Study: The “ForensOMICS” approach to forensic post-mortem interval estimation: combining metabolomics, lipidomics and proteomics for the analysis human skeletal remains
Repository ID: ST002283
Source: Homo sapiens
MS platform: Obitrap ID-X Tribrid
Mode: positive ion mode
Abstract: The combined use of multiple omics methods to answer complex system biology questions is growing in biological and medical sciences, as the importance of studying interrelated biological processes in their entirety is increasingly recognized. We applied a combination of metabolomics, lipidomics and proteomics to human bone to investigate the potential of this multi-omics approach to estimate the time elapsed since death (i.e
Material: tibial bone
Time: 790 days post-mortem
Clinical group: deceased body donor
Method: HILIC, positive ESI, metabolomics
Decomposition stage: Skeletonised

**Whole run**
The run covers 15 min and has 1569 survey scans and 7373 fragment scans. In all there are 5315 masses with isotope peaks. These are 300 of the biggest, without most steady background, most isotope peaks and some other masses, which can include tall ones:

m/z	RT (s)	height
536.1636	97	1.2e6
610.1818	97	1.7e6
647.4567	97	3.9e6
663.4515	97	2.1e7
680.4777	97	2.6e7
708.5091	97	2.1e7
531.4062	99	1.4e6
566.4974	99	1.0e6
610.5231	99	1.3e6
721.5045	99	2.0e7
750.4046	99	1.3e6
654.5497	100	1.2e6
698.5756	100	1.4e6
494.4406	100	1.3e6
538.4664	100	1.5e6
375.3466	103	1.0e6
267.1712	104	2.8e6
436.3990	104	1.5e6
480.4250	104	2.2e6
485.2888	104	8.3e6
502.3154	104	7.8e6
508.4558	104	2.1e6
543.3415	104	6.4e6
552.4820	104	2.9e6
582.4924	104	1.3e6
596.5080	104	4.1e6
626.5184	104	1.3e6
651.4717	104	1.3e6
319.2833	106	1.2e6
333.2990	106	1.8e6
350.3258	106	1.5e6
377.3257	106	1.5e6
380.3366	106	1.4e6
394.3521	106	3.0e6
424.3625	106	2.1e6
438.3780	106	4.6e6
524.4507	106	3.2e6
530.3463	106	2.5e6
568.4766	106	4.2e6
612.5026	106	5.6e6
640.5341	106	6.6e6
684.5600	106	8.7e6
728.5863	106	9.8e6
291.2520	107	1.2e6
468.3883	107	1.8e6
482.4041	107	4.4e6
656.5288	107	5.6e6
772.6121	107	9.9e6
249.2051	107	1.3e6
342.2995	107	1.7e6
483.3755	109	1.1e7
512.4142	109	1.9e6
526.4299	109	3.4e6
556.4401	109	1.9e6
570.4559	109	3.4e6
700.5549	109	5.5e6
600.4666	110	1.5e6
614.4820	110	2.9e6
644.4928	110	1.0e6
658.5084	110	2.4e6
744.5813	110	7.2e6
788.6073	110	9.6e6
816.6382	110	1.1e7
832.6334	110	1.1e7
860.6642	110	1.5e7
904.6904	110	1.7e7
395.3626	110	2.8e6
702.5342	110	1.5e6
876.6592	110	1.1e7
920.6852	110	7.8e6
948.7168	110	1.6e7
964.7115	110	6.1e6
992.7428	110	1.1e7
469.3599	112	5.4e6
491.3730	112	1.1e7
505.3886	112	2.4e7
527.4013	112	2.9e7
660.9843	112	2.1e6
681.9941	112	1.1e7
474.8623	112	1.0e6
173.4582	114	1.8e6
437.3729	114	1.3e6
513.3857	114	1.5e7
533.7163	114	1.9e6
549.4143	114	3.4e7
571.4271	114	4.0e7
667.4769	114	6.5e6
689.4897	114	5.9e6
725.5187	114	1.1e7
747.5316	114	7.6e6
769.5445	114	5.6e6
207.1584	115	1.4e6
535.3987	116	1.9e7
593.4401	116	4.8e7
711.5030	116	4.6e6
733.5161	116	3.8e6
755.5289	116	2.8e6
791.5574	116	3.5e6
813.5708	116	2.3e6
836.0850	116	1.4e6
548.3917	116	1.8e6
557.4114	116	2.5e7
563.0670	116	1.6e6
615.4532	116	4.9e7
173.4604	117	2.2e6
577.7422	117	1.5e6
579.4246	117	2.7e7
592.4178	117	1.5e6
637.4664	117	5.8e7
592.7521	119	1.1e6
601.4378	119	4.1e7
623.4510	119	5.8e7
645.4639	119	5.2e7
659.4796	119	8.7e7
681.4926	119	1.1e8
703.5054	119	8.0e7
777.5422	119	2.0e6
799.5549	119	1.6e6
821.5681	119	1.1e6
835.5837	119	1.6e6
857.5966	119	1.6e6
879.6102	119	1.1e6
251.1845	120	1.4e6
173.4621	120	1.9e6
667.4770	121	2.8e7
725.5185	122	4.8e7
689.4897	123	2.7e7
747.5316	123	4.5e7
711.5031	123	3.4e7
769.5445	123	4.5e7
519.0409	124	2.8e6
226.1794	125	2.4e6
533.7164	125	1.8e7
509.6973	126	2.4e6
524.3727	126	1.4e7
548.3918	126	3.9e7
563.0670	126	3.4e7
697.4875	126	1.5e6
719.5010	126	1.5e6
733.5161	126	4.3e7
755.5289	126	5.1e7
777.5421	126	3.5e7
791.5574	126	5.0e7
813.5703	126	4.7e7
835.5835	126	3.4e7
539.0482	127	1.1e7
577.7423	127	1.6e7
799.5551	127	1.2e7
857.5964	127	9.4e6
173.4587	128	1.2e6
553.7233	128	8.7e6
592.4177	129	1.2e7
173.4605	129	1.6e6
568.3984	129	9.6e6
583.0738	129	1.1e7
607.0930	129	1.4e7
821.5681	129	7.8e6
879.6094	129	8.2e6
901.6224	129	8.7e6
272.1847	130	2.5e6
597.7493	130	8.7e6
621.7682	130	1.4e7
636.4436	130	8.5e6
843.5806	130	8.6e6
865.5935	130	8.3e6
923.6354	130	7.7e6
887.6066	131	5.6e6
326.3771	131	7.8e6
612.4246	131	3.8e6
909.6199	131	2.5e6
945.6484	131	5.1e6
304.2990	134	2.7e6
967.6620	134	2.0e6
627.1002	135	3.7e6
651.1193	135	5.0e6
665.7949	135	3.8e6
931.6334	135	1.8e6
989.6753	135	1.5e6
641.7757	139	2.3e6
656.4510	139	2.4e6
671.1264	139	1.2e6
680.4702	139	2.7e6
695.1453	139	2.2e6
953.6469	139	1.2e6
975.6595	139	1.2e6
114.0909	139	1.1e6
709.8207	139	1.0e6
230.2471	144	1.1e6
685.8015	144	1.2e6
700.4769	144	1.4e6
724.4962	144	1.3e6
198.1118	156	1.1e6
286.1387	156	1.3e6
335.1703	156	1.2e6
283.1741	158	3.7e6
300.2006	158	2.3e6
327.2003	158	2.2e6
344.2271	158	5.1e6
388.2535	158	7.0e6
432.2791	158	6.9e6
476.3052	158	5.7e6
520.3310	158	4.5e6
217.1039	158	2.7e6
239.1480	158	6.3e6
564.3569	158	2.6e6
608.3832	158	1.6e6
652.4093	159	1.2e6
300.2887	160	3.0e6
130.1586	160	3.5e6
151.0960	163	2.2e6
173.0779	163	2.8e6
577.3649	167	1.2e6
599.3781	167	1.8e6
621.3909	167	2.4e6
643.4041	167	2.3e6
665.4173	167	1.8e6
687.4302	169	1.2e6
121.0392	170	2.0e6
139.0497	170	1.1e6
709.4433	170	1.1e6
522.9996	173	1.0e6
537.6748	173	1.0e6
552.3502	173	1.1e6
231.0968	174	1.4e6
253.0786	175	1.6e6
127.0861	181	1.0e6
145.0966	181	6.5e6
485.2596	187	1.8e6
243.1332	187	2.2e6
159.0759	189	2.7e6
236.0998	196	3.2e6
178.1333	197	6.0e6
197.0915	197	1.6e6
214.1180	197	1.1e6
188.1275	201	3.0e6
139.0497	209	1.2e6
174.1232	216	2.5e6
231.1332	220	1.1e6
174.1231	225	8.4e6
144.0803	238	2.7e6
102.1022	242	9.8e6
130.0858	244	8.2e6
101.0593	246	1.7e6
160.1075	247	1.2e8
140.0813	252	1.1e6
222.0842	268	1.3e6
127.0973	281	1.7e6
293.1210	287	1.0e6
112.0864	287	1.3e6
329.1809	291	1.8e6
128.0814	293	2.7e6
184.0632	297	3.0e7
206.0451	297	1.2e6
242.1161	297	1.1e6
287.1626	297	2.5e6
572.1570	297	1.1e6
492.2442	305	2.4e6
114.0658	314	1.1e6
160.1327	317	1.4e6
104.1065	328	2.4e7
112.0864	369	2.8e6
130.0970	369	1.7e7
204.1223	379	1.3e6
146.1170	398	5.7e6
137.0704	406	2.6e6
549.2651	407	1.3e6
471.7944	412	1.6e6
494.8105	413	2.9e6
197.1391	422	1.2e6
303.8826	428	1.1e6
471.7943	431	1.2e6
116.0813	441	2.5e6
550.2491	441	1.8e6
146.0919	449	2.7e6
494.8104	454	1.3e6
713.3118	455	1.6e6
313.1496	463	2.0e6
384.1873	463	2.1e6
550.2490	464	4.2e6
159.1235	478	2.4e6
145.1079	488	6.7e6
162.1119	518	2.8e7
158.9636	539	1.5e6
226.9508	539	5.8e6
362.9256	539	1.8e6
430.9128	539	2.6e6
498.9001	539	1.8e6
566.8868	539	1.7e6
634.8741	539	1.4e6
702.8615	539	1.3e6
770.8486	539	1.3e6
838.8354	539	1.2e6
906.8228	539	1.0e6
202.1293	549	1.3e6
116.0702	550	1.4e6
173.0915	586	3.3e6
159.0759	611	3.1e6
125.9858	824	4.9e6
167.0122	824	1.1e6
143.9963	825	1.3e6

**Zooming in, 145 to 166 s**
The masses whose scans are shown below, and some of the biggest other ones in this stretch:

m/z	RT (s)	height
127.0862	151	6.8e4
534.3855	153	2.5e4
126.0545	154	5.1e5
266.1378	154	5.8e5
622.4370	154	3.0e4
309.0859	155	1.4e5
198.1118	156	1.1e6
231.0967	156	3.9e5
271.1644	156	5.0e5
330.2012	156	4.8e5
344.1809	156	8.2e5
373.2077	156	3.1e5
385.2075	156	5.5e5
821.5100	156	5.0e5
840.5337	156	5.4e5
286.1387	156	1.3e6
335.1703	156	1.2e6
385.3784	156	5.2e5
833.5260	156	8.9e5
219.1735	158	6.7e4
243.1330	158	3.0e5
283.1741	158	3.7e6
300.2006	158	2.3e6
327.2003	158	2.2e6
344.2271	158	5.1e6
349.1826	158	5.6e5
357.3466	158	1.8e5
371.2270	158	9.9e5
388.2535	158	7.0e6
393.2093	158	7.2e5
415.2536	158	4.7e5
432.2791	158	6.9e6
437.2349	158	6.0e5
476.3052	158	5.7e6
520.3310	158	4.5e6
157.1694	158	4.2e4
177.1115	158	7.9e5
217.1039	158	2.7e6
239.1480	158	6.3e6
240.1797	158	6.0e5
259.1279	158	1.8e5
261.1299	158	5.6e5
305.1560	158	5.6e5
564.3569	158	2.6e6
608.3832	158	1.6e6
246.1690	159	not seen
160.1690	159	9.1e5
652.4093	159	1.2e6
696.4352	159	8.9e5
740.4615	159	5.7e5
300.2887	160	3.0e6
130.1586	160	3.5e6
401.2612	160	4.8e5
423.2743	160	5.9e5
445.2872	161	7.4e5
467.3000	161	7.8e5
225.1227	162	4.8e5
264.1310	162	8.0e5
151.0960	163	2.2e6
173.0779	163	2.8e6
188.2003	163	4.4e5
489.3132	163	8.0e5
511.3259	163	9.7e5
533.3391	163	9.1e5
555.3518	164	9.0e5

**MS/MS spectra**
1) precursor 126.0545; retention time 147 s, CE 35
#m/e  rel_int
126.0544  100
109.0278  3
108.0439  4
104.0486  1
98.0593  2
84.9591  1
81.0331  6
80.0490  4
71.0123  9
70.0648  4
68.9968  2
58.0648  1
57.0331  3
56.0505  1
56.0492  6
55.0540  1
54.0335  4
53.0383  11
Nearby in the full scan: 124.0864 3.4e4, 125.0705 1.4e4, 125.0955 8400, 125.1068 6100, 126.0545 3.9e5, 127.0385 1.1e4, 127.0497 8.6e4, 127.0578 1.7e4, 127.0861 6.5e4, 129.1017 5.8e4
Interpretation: Likely formula C6H7NO2 ([M+H]+, ion C6H8NO2+).
Assigned peaks:
- 126.0544 C6H8NO2+ precursor
- 109.0278 C6H5O2+ (loss of NH3)
- 108.0439 C6H6NO+ (loss of H2O)
- 98.0593 C5H8NO+ (loss of CO)
- 81.0331 C5H5O+ (loss of CH3NO)
- 80.0490 C5H6N+ (loss of CH2O2)
- 71.0123 C3H3O2+ (loss of C3H5N)
- 70.0648 C4H8N+ (loss of C2O2)
- 68.9968 C3HO2+ (loss of C3H7N)
- 57.0331 C3H5O+ (loss of C3H3NO)
- 56.0492 C3H6N+ (loss of C3H2O2)
- 55.0540 C4H7+ (loss of C2HNO2)
- 54.0335 C3H4N+ (loss of C3H4O2)
- 53.0383 C4H5+ (loss of C2H3NO2)
Candidates for C6H7NO2 [M+H]+, with the chance of each:
- 2-methyl-4H-1,4-oxazepin-5-one, CC1=CNC(=O)C=CO1 0.06
- Cc1occc(=O)c1N (in silico) 0.04
- Cc1c(N)occc1=O (in silico) 0.03
- not listed 0.87

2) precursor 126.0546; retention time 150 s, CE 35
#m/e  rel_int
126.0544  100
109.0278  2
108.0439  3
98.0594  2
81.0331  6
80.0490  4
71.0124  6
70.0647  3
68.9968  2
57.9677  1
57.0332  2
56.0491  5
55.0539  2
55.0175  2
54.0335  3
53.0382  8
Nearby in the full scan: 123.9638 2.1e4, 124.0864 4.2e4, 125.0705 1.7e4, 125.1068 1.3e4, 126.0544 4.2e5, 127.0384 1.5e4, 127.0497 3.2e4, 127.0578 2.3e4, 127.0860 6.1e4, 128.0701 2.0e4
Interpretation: Likely formula C6H7NO2 ([M+H]+, ion C6H8NO2+).
Assigned peaks:
- 126.0544 C6H8NO2+ precursor
- 109.0278 C6H5O2+ (loss of NH3)
- 108.0439 C6H6NO+ (loss of H2O)
- 98.0594 C5H8NO+ (loss of CO)
- 81.0331 C5H5O+ (loss of CH3NO)
- 80.0490 C5H6N+ (loss of CH2O2)
- 71.0124 C3H3O2+ (loss of C3H5N)
- 70.0647 C4H8N+ (loss of C2O2)
- 68.9968 C3HO2+ (loss of C3H7N)
- 57.0332 C3H5O+ (loss of C3H3NO)
- 56.0491 C3H6N+ (loss of C3H2O2)
- 55.0539 C4H7+ (loss of C2HNO2)
- 55.0175 C3H3O+ (loss of C3H5NO)
- 54.0335 C3H4N+ (loss of C3H4O2)
- 53.0382 C4H5+ (loss of C2H3NO2)
Candidates for C6H7NO2 [M+H]+, with the chance of each:
- 2-methyl-4H-1,4-oxazepin-5-one, CC1=CNC(=O)C=CO1 0.06
- Cc1occc(=O)c1N (in silico) 0.04
- Cc1c(N)occc1=O (in silico) 0.03
- not listed 0.87

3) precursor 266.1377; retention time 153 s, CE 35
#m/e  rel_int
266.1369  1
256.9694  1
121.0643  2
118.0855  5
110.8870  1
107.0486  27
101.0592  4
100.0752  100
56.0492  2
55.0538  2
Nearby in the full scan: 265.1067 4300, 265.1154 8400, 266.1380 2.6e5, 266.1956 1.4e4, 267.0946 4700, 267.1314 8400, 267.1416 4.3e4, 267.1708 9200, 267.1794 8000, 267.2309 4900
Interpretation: The ion is C14H20NO4+.
Assigned peaks:
- 266.1369 C14H20NO4+ precursor
- 118.0855 C5H12NO2+
- 107.0486 C7H7O+
- 100.0752 C5H10NO+

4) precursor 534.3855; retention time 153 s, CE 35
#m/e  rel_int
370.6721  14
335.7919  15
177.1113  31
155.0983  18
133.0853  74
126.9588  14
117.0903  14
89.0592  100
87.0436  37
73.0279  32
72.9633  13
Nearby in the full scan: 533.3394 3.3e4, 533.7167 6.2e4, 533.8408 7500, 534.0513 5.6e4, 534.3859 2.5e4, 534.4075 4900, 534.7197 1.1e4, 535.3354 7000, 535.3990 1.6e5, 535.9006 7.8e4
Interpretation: No confident formula. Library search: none. The spectrum may be mixed.

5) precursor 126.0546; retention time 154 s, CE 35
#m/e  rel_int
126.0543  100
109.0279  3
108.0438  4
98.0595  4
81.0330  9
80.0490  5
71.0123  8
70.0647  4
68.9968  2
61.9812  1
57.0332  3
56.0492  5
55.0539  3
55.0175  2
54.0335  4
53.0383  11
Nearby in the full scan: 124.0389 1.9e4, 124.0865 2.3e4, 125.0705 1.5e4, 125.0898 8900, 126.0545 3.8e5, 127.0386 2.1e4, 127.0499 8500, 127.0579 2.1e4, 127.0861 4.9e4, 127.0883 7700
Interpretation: The ion is C6H8NO2+.
Assigned peaks:
- 126.0543 C6H8NO2+ precursor
- 109.0279 C6H5O2+ (loss of NH3)
- 108.0438 C6H6NO+ (loss of H2O)
- 98.0595 C5H8NO+ (loss of CO)
- 81.0330 C5H5O+ (loss of CH3NO)
- 80.0490 C5H6N+ (loss of CH2O2)
- 71.0123 C3H3O2+ (loss of C3H5N)
- 70.0647 C4H8N+ (loss of C2O2)
- 68.9968 C3HO2+ (loss of C3H7N)
- 57.0332 C3H5O+ (loss of C3H3NO)
- 56.0492 C3H6N+ (loss of C3H2O2)
- 55.0539 C4H7+ (loss of C2HNO2)
- 55.0175 C3H3O+ (loss of C3H5NO)
- 54.0335 C3H4N+ (loss of C3H4O2)
- 53.0383 C4H5+ (loss of C2H3NO2)

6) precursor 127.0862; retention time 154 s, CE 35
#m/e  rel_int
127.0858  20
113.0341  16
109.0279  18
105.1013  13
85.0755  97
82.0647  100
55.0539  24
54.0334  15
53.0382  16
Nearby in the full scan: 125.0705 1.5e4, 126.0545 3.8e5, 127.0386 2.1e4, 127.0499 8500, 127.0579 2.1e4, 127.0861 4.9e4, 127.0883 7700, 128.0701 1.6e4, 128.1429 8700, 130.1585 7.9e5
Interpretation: The ion is C6H11N2O+.
Assigned peaks:
- 127.0858 C6H11N2O+ precursor
- 85.0755 C4H9N2+ (loss of C2H2O)
- 82.0647 C5H8N+ (loss of CH3NO)
- 55.0539 C4H7+ (loss of C2H4N2O)
- 54.0334 C3H4N+ (loss of C3H7NO)
- 53.0382 C4H5+ (loss of C2H6N2O)

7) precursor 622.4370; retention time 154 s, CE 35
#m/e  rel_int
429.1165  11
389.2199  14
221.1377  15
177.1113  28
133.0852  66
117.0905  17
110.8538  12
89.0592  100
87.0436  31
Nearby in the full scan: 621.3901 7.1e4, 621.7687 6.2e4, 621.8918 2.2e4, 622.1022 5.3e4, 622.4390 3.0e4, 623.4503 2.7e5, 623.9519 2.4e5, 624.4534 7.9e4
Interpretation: No confident formula. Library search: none. The spectrum may be mixed.

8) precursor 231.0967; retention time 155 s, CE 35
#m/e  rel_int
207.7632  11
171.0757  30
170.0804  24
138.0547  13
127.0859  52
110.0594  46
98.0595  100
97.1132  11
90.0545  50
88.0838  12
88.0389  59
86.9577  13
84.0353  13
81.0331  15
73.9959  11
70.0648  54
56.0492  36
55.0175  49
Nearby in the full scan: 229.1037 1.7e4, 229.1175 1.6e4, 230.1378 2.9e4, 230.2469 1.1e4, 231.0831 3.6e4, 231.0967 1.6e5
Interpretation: The ion is C9H15N2O5+.
Assigned peaks:
- 171.0757 C7H11N2O3+ (loss of C2H4O2)
- 170.0804 C8H12NO3+ (loss of CH3NO2)
- 138.0547 C7H8NO2+ (loss of C2H7NO3)
- 127.0859 C6H11N2O+
- 110.0594 C6H8NO+
- 98.0595 C5H8NO+
- 90.0545 C3H8NO2+
- 88.0389 C3H6NO2+
- 81.0331 C5H5O+
- 70.0648 C4H8N+
- 56.0492 C3H6N+
- 55.0175 C3H3O+

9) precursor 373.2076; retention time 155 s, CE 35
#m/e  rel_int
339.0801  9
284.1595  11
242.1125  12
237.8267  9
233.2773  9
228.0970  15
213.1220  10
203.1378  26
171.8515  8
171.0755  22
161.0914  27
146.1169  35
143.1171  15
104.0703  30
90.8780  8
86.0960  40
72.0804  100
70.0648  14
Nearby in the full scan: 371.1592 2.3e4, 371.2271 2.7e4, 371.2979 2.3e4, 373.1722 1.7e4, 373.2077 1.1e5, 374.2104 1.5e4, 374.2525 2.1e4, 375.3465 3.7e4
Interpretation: Ranked ion formulas (unconfirmed): C16H29N4O6+, score 0.11. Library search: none.

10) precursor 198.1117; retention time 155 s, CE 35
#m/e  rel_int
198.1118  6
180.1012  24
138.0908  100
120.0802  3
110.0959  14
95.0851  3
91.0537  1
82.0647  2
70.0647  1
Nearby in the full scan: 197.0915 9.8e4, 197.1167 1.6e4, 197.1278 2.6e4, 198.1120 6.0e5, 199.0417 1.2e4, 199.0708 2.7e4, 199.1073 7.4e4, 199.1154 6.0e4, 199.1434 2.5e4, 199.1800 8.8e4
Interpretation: Likely formula C10H15NO3 ([M+H]+, ion C10H16NO3+).
Assigned peaks:
- 198.1118 C10H16NO3+ precursor
- 180.1012 C10H14NO2+ (loss of H2O)
- 138.0908 C8H12NO+ (loss of C2H4O2)
- 110.0959 C7H12N+ (loss of C3H4O3)

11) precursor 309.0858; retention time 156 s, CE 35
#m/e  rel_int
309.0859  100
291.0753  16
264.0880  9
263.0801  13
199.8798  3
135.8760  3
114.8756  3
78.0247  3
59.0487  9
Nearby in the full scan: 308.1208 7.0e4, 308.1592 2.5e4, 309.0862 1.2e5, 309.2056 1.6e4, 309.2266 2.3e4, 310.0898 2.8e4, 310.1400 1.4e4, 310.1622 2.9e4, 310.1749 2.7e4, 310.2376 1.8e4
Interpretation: Likely formula C17H12N2O4 ([M+H]+, ion C17H13N2O4+).
Assigned peaks:
- 309.0859 C17H13N2O4+ precursor
- 291.0753 C17H11N2O3+ (loss of H2O)
- 264.0880 C16H12N2O2+•
- 263.0801 C16H11N2O2+ (loss of CH2O2)
Candidates for C17H12N2O4 [M+H]+, with the chance of each:
- Flazin, O=C(O)c1cc2c([nH]c3ccccc32)c(-c2ccc(CO)o2)n1 0.31
- Chaetominedione, O=c1[nH]c(O)c2cc3ccccc3nc2c1-c1ccc(CO)o1 0.17
- COc1ccc2c3ccnc4cc(CC(=O)O)c(=O)n(c2c1)c43 (in silico) 0.04
- O=C1c2ncccc2-c2[nH]c(=O)c3cc(CO)c(CO)cc3c21 0.03
- not listed 0.45

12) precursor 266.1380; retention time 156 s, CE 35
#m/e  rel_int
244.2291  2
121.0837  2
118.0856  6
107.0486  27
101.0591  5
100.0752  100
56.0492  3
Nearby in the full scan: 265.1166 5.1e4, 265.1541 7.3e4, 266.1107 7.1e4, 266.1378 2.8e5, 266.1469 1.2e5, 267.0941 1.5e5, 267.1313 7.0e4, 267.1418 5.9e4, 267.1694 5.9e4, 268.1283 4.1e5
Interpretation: The ion is C14H20NO4+.
Assigned peaks:
- 118.0856 C5H12NO2+
- 107.0486 C7H7O+
- 101.0591 C5H9O2+
- 100.0752 C5H10NO+

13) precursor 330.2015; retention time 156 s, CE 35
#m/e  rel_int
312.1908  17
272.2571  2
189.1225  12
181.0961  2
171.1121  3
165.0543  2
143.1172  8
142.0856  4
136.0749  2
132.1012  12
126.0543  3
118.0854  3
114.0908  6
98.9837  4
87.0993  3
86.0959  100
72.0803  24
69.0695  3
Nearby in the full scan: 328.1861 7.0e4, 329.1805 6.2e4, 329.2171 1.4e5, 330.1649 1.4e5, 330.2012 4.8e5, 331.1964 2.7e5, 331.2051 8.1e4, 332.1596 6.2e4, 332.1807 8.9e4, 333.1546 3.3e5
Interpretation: Likely formula C15H27N3O5 ([M+H]+, ion C15H28N3O5+).
Assigned peaks:
- 312.1908 C15H26N3O4+ (loss of H2O)
- 189.1225 C8H17N2O3+
- 143.1172 C7H15N2O+
- 132.1012 C6H14NO2+
- 114.0908 C6H12NO+
- 86.0959 C5H12N+
- 72.0803 C4H10N+

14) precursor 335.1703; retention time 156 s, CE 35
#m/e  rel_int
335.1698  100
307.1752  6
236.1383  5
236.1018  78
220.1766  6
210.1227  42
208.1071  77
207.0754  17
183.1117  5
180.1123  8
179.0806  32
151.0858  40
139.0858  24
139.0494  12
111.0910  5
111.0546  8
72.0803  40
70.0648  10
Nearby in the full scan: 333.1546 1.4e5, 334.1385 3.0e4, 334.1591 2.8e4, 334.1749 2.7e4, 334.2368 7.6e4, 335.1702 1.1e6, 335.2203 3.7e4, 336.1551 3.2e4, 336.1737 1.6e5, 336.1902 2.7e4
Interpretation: Likely formula C16H22N4O4 ([M+H]+, ion C16H23N4O4+).
Assigned peaks:
- 335.1698 C16H23N4O4+ precursor
- 307.1752 C15H23N4O3+ (loss of CO)
- 236.1383 C12H18N3O2+ (loss of C4H5NO2)
- 236.1018 C11H14N3O3+ (loss of C5H9NO)
- 210.1227 C10H16N3O2+
- 208.1071 C10H14N3O2+
- 207.0754 C10H11N2O3+
- 183.1117 C9H15N2O2+
- 180.1123 C9H14N3O+
- 179.0806 C9H11N2O2+
- 151.0858 C8H11N2O+
- 139.0858 C7H11N2O+
- 139.0494 C6H7N2O2+
- 111.0910 C6H11N2+
- 111.0546 C5H7N2O+
- 72.0803 C4H10N+
- 70.0648 C4H8N+

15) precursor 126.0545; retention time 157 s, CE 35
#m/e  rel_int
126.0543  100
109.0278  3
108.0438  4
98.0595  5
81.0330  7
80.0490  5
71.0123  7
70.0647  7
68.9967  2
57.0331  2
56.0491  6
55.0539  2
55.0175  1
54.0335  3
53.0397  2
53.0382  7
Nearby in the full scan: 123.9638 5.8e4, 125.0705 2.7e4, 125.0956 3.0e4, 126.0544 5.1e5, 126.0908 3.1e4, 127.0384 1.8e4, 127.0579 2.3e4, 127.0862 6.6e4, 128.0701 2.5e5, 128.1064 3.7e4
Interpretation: The ion is C6H8NO2+.
Assigned peaks:
- 126.0543 C6H8NO2+ precursor
- 109.0278 C6H5O2+ (loss of NH3)
- 108.0438 C6H6NO+ (loss of H2O)
- 98.0595 C5H8NO+ (loss of CO)
- 81.0330 C5H5O+ (loss of CH3NO)
- 80.0490 C5H6N+ (loss of CH2O2)
- 71.0123 C3H3O2+ (loss of C3H5N)
- 70.0647 C4H8N+ (loss of C2O2)
- 68.9967 C3HO2+ (loss of C3H7N)
- 57.0331 C3H5O+ (loss of C3H3NO)
- 56.0491 C3H6N+ (loss of C3H2O2)
- 55.0539 C4H7+ (loss of C2HNO2)
- 55.0175 C3H3O+ (loss of C3H5NO)
- 54.0335 C3H4N+ (loss of C3H4O2)
- 53.0382 C4H5+ (loss of C2H3NO2)

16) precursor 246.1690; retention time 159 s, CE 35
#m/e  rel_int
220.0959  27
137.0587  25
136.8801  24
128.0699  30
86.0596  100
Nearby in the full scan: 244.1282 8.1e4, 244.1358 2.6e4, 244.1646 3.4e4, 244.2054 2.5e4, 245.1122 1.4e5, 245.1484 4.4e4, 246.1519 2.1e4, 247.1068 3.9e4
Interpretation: The ion is C12H24NO4+.
Assigned peaks:
- 128.0699 C6H10NO2+
- 86.0596 C4H8NO+

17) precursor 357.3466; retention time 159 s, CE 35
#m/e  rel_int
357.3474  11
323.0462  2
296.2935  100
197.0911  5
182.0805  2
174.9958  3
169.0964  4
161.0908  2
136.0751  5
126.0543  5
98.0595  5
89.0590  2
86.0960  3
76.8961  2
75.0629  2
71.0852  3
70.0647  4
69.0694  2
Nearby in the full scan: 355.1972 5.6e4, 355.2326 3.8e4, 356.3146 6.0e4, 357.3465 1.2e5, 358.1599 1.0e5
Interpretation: Likely formula C21H44N2O2 ([M+H]+, ion C21H45N2O2+).
Assigned peaks:
- 357.3474 C21H45N2O2+ precursor
- 296.2935 C19H38NO+ (loss of C2H7NO)
- 98.0595 C5H8NO+
Candidates for C21H44N2O2 [M+H]+, with the chance of each:
- 3-(hexadecanoylamino)-N,N-dimethylpropan-1-amine oxide, CCCCCCCCCCCCCCCC(=O)NCCC[N+](C)(C)[O-] 0.25
- N-[3-(2-hydroxyethylamino)propyl]hexadecanamide, CCCCCCCCCCCCCCCC(=O)NCCCNCCO 0.06
- not listed 0.69

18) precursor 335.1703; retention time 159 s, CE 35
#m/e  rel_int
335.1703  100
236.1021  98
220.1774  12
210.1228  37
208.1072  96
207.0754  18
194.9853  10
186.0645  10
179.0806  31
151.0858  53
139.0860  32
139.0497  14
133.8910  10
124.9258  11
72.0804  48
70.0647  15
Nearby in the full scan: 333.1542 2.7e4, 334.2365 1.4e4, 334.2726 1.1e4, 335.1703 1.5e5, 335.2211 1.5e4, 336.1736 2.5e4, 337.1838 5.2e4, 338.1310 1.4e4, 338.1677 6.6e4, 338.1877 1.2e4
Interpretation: Likely formula C16H22N4O4 ([M+H]+, ion C16H23N4O4+).
Assigned peaks:
- 335.1703 C16H23N4O4+ precursor
- 236.1021 C11H14N3O3+ (loss of C5H9NO)
- 210.1228 C10H16N3O2+
- 208.1072 C10H14N3O2+
- 207.0754 C10H11N2O3+
- 186.0645 C10H8N3O+
- 179.0806 C9H11N2O2+
- 151.0858 C8H11N2O+
- 139.0860 C7H11N2O+
- 139.0497 C6H7N2O2+
- 72.0804 C4H10N+
- 70.0647 C4H8N+

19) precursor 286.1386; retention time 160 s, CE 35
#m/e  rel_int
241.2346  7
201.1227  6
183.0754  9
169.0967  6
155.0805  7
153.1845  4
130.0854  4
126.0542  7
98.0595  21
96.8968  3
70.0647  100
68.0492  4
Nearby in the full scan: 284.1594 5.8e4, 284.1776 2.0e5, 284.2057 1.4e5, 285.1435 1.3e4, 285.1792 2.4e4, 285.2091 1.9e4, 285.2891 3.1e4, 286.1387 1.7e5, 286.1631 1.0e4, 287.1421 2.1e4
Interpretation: Likely formula C12H19N3O5 ([M+H]+, ion C12H20N3O5+).
Assigned peaks:
- 201.1227 C9H17N2O3+ (loss of C3H3NO2)
- 183.0754 C8H11N2O3+
- 169.0967 C8H13N2O2+
- 155.0805 C7H11N2O2+
- 126.0542 C6H8NO2+
- 98.0595 C5H8NO+
- 70.0647 C4H8N+
Candidates for C12H19N3O5 [M+H]+, with the chance of each:
- CC(NC(=O)C(C)NC(=O)C1CCCN1C=O)C(=O)O (in silico) 0.22
- not listed 0.78

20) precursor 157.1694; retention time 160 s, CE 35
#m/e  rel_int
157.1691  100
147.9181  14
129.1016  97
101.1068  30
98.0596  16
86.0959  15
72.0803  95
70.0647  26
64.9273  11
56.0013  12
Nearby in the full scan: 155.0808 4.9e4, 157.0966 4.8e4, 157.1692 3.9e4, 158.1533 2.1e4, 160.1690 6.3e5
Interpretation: Ion formula probably C9H21N2+. The spectrum may be mixed.
Assigned peaks:
- 157.1691 C9H21N2+ precursor
- 101.1068 C5H13N2+ (loss of C4H8)
- 86.0959 C5H12N+ (loss of C4H9N)
- 72.0803 C4H10N+ (loss of C5H11N)
- 70.0647 C4H8N+ (loss of C5H13N)

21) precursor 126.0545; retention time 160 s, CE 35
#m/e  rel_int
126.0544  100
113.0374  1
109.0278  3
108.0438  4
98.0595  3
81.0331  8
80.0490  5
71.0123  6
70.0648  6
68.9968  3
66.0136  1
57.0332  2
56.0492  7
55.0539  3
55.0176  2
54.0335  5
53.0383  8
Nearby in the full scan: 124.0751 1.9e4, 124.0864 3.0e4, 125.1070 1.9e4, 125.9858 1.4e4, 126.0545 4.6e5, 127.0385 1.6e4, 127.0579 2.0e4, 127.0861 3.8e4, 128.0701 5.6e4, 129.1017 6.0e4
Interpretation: The ion is C6H8NO2+.
Assigned peaks:
- 126.0544 C6H8NO2+ precursor
- 109.0278 C6H5O2+ (loss of NH3)
- 108.0438 C6H6NO+ (loss of H2O)
- 98.0595 C5H8NO+ (loss of CO)
- 81.0331 C5H5O+ (loss of CH3NO)
- 80.0490 C5H6N+ (loss of CH2O2)
- 71.0123 C3H3O2+ (loss of C3H5N)
- 70.0648 C4H8N+ (loss of C2O2)
- 68.9968 C3HO2+ (loss of C3H7N)
- 57.0332 C3H5O+ (loss of C3H3NO)
- 56.0492 C3H6N+ (loss of C3H2O2)
- 55.0539 C4H7+ (loss of C2HNO2)
- 55.0176 C3H3O+ (loss of C3H5NO)
- 54.0335 C3H4N+ (loss of C3H4O2)
- 53.0383 C4H5+ (loss of C2H3NO2)

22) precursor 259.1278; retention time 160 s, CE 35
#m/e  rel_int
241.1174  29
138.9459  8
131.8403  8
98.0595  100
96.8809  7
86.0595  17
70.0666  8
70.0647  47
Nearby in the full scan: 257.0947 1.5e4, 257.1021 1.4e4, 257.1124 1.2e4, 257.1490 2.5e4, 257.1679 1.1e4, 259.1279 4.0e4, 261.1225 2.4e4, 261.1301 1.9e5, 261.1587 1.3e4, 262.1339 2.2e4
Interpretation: Likely formula C11H18N2O5 ([M+H]+, ion C11H19N2O5+).
Assigned peaks:
- 241.1174 C11H17N2O4+ (loss of H2O)
- 98.0595 C5H8NO+
- 86.0595 C4H8NO+
- 70.0647 C4H8N+

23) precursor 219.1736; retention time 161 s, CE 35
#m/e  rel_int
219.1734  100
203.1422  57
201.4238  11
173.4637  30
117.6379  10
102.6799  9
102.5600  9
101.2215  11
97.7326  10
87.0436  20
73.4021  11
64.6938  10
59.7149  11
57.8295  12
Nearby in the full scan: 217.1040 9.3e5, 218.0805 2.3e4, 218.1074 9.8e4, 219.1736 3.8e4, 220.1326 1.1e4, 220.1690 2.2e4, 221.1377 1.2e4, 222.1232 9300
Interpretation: The ion is C15H23O+. A better scan would help confirm this.

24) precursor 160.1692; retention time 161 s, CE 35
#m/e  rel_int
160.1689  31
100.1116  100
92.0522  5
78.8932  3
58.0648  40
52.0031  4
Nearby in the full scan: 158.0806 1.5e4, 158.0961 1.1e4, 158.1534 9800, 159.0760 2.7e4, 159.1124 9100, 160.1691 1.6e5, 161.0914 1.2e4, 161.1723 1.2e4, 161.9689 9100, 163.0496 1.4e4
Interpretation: Likely formula C9H21NO ([M+H]+, ion C9H22NO+).
Assigned peaks:
- 160.1689 C9H22NO+ precursor
- 100.1116 C6H14N+ (loss of C3H8O)
- 58.0648 C3H8N+
Candidates for C9H21NO [M+H]+, with the chance of each:
- 4-[butyl(methyl)amino]butan-2-ol, CCCCN(C)CCC(C)O (in silico) 0.15
- not listed 0.85

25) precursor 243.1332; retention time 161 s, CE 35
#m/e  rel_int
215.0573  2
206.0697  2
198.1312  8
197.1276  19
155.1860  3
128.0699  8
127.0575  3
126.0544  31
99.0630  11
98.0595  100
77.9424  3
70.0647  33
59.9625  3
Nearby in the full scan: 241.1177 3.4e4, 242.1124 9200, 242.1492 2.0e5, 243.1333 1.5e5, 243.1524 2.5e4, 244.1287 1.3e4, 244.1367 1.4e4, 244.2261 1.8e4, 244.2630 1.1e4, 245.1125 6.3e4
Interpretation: Likely formula C11H18N2O4 ([M+H]+, ion C11H19N2O4+).
Assigned peaks:
- 197.1276 C10H17N2O2+ (loss of CH2O2)
- 128.0699 C6H10NO2+
- 126.0544 C6H8NO2+
- 98.0595 C5H8NO+
- 70.0647 C4H8N+
Candidates for C11H18N2O4 [M+H]+, with the chance of each:
- CC(C)C(NC(=O)CN1CCCC1=O)C(=O)O 0.08
- CC(C)C(NC(=O)C1CCCN1C=O)C(=O)O (in silico) 0.05
- not listed 0.87

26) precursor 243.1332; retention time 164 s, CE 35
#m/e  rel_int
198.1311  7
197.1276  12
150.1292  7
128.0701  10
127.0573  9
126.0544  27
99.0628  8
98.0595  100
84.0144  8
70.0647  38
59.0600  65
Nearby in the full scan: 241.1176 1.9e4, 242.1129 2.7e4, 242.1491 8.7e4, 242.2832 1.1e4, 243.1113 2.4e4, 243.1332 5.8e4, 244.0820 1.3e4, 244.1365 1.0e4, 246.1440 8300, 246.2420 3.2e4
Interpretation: Likely formula C11H18N2O4 ([M+H]+, ion C11H19N2O4+). Class: Carboxylic acids and derivatives.
Assigned peaks:
- 197.1276 C10H17N2O2+ (loss of CH2O2)
- 128.0701 C6H10NO2+
- 126.0544 C6H8NO2+
- 98.0595 C5H8NO+
- 70.0647 C4H8N+
- 59.0600 C2H7N2+
Candidates for C11H18N2O4 [M+H]+, with the chance of each:
- CC(C)C(NC(=O)C1CCCN1C=O)C(=O)O (in silico) 0.08
- CC(C)C(NC(=O)CN1CCCC1=O)C(=O)O 0.05
- not listed 0.87

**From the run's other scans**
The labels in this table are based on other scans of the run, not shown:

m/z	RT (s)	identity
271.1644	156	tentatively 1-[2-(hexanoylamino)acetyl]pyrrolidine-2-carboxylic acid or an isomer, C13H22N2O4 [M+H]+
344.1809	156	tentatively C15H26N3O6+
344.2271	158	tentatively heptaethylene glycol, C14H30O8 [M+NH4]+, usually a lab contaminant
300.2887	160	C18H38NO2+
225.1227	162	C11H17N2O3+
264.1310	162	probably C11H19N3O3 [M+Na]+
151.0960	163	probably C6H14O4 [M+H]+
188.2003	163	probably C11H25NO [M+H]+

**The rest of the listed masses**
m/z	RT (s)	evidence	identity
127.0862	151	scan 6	C6H11N2O+
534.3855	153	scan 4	unlabelled
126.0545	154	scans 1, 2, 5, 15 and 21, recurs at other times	probably C6H7NO2 [M+H]+ (perhaps background, or a peak's tail)
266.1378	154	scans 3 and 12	C14H20NO4+
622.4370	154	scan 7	unlabelled
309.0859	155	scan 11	probably C17H12N2O4 [M+H]+
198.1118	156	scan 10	probably C10H15NO3 [M+H]+
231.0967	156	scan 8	C9H15N2O5+
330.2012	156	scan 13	probably C15H27N3O5 [M+H]+
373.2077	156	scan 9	unlabelled
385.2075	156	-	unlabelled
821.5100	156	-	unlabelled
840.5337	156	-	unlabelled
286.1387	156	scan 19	probably C12H19N3O5 [M+H]+
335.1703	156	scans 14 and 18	probably C16H22N4O4 [M+H]+
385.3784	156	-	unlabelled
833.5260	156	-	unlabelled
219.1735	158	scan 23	probably C15H23O+
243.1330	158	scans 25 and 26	probably C11H18N2O4 [M+H]+
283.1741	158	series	probably a PEG-type polymer or detergent, in a series 44.026 Da apart in neutral mass
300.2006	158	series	probably a PEG-type polymer or detergent, in a series 44.026 Da apart in neutral mass
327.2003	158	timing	probably [M+H]+ of the molecule that gives 344.2271 (tentatively heptaethylene glycol), usually a lab contaminant
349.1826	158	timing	probably [M+Na]+ of the molecule that gives 344.2271 (tentatively heptaethylene glycol), usually a lab contaminant
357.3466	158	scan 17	probably C21H44N2O2 [M+H]+
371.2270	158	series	probably a PEG-type polymer or detergent, in a series 44.026 Da apart in neutral mass
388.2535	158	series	probably a PEG-type polymer or detergent, in a series 44.026 Da apart in neutral mass
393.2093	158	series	probably a PEG-type polymer or detergent, in a series 44.026 Da apart in neutral mass
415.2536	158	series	probably a PEG-type polymer or detergent, in a series 44.026 Da apart in neutral mass
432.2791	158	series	probably a PEG-type polymer or detergent, in a series 44.026 Da apart in neutral mass
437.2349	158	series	probably a PEG-type polymer or detergent, in a series 44.026 Da apart in neutral mass
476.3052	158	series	probably a PEG-type polymer or detergent, in a series 44.026 Da apart in neutral mass
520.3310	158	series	probably a PEG-type polymer or detergent, in a series 44.026 Da apart in neutral mass
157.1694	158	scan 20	tentatively C9H21N2+ (the spectrum may be mixed)
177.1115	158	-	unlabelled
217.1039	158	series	probably a PEG-type polymer or detergent, in a series 44.026 Da apart in neutral mass
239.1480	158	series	probably a PEG-type polymer or detergent, in a series 44.026 Da apart in neutral mass
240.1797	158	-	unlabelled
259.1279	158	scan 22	probably C11H18N2O5 [M+H]+
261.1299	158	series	probably a PEG-type polymer or detergent, in a series 44.026 Da apart in neutral mass
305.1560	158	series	probably a PEG-type polymer or detergent, in a series 44.026 Da apart in neutral mass
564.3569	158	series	probably a PEG-type polymer or detergent, in a series 44.026 Da apart in neutral mass
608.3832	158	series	probably a PEG-type polymer or detergent, in a series 44.026 Da apart in neutral mass
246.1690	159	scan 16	C12H24NO4+ (not in the survey scan, so doubtful)
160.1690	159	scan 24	probably C9H21NO [M+H]+
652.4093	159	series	probably a PEG-type polymer or detergent, in a series 44.026 Da apart in neutral mass
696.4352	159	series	probably a PEG-type polymer or detergent, in a series 44.026 Da apart in neutral mass
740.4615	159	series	probably a PEG-type polymer or detergent, in a series 44.026 Da apart in neutral mass
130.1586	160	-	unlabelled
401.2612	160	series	probably a PEG-type polymer or detergent, in a series 44.026 Da apart in neutral mass
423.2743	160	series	probably a PEG-type polymer or detergent, in a series 44.026 Da apart in neutral mass
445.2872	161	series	probably a PEG-type polymer or detergent, in a series 44.026 Da apart in neutral mass
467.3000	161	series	probably a PEG-type polymer or detergent, in a series 44.026 Da apart in neutral mass
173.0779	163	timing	probably [M+Na]+ of the molecule that gives 151.0960 (C6H14O4)
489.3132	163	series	probably a PEG-type polymer or detergent, in a series 44.026 Da apart in neutral mass
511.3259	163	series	probably a PEG-type polymer or detergent, in a series 44.026 Da apart in neutral mass
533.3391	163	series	probably a PEG-type polymer or detergent, in a series 44.026 Da apart in neutral mass
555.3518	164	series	probably a PEG-type polymer or detergent, in a series 44.026 Da apart in neutral mass

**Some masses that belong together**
- At 158 s, 3 masses probably come from one molecule, tentatively heptaethylene glycol (C14H30O8), usually a lab contaminant: 344.2271 [M+NH4]+, 327.2003 [M+H]+ and 349.1826 [M+Na]+.
- At 163 s, 2 masses probably come from one molecule, C6H14O4: 151.0960 [M+H]+ and 173.0779 [M+Na]+.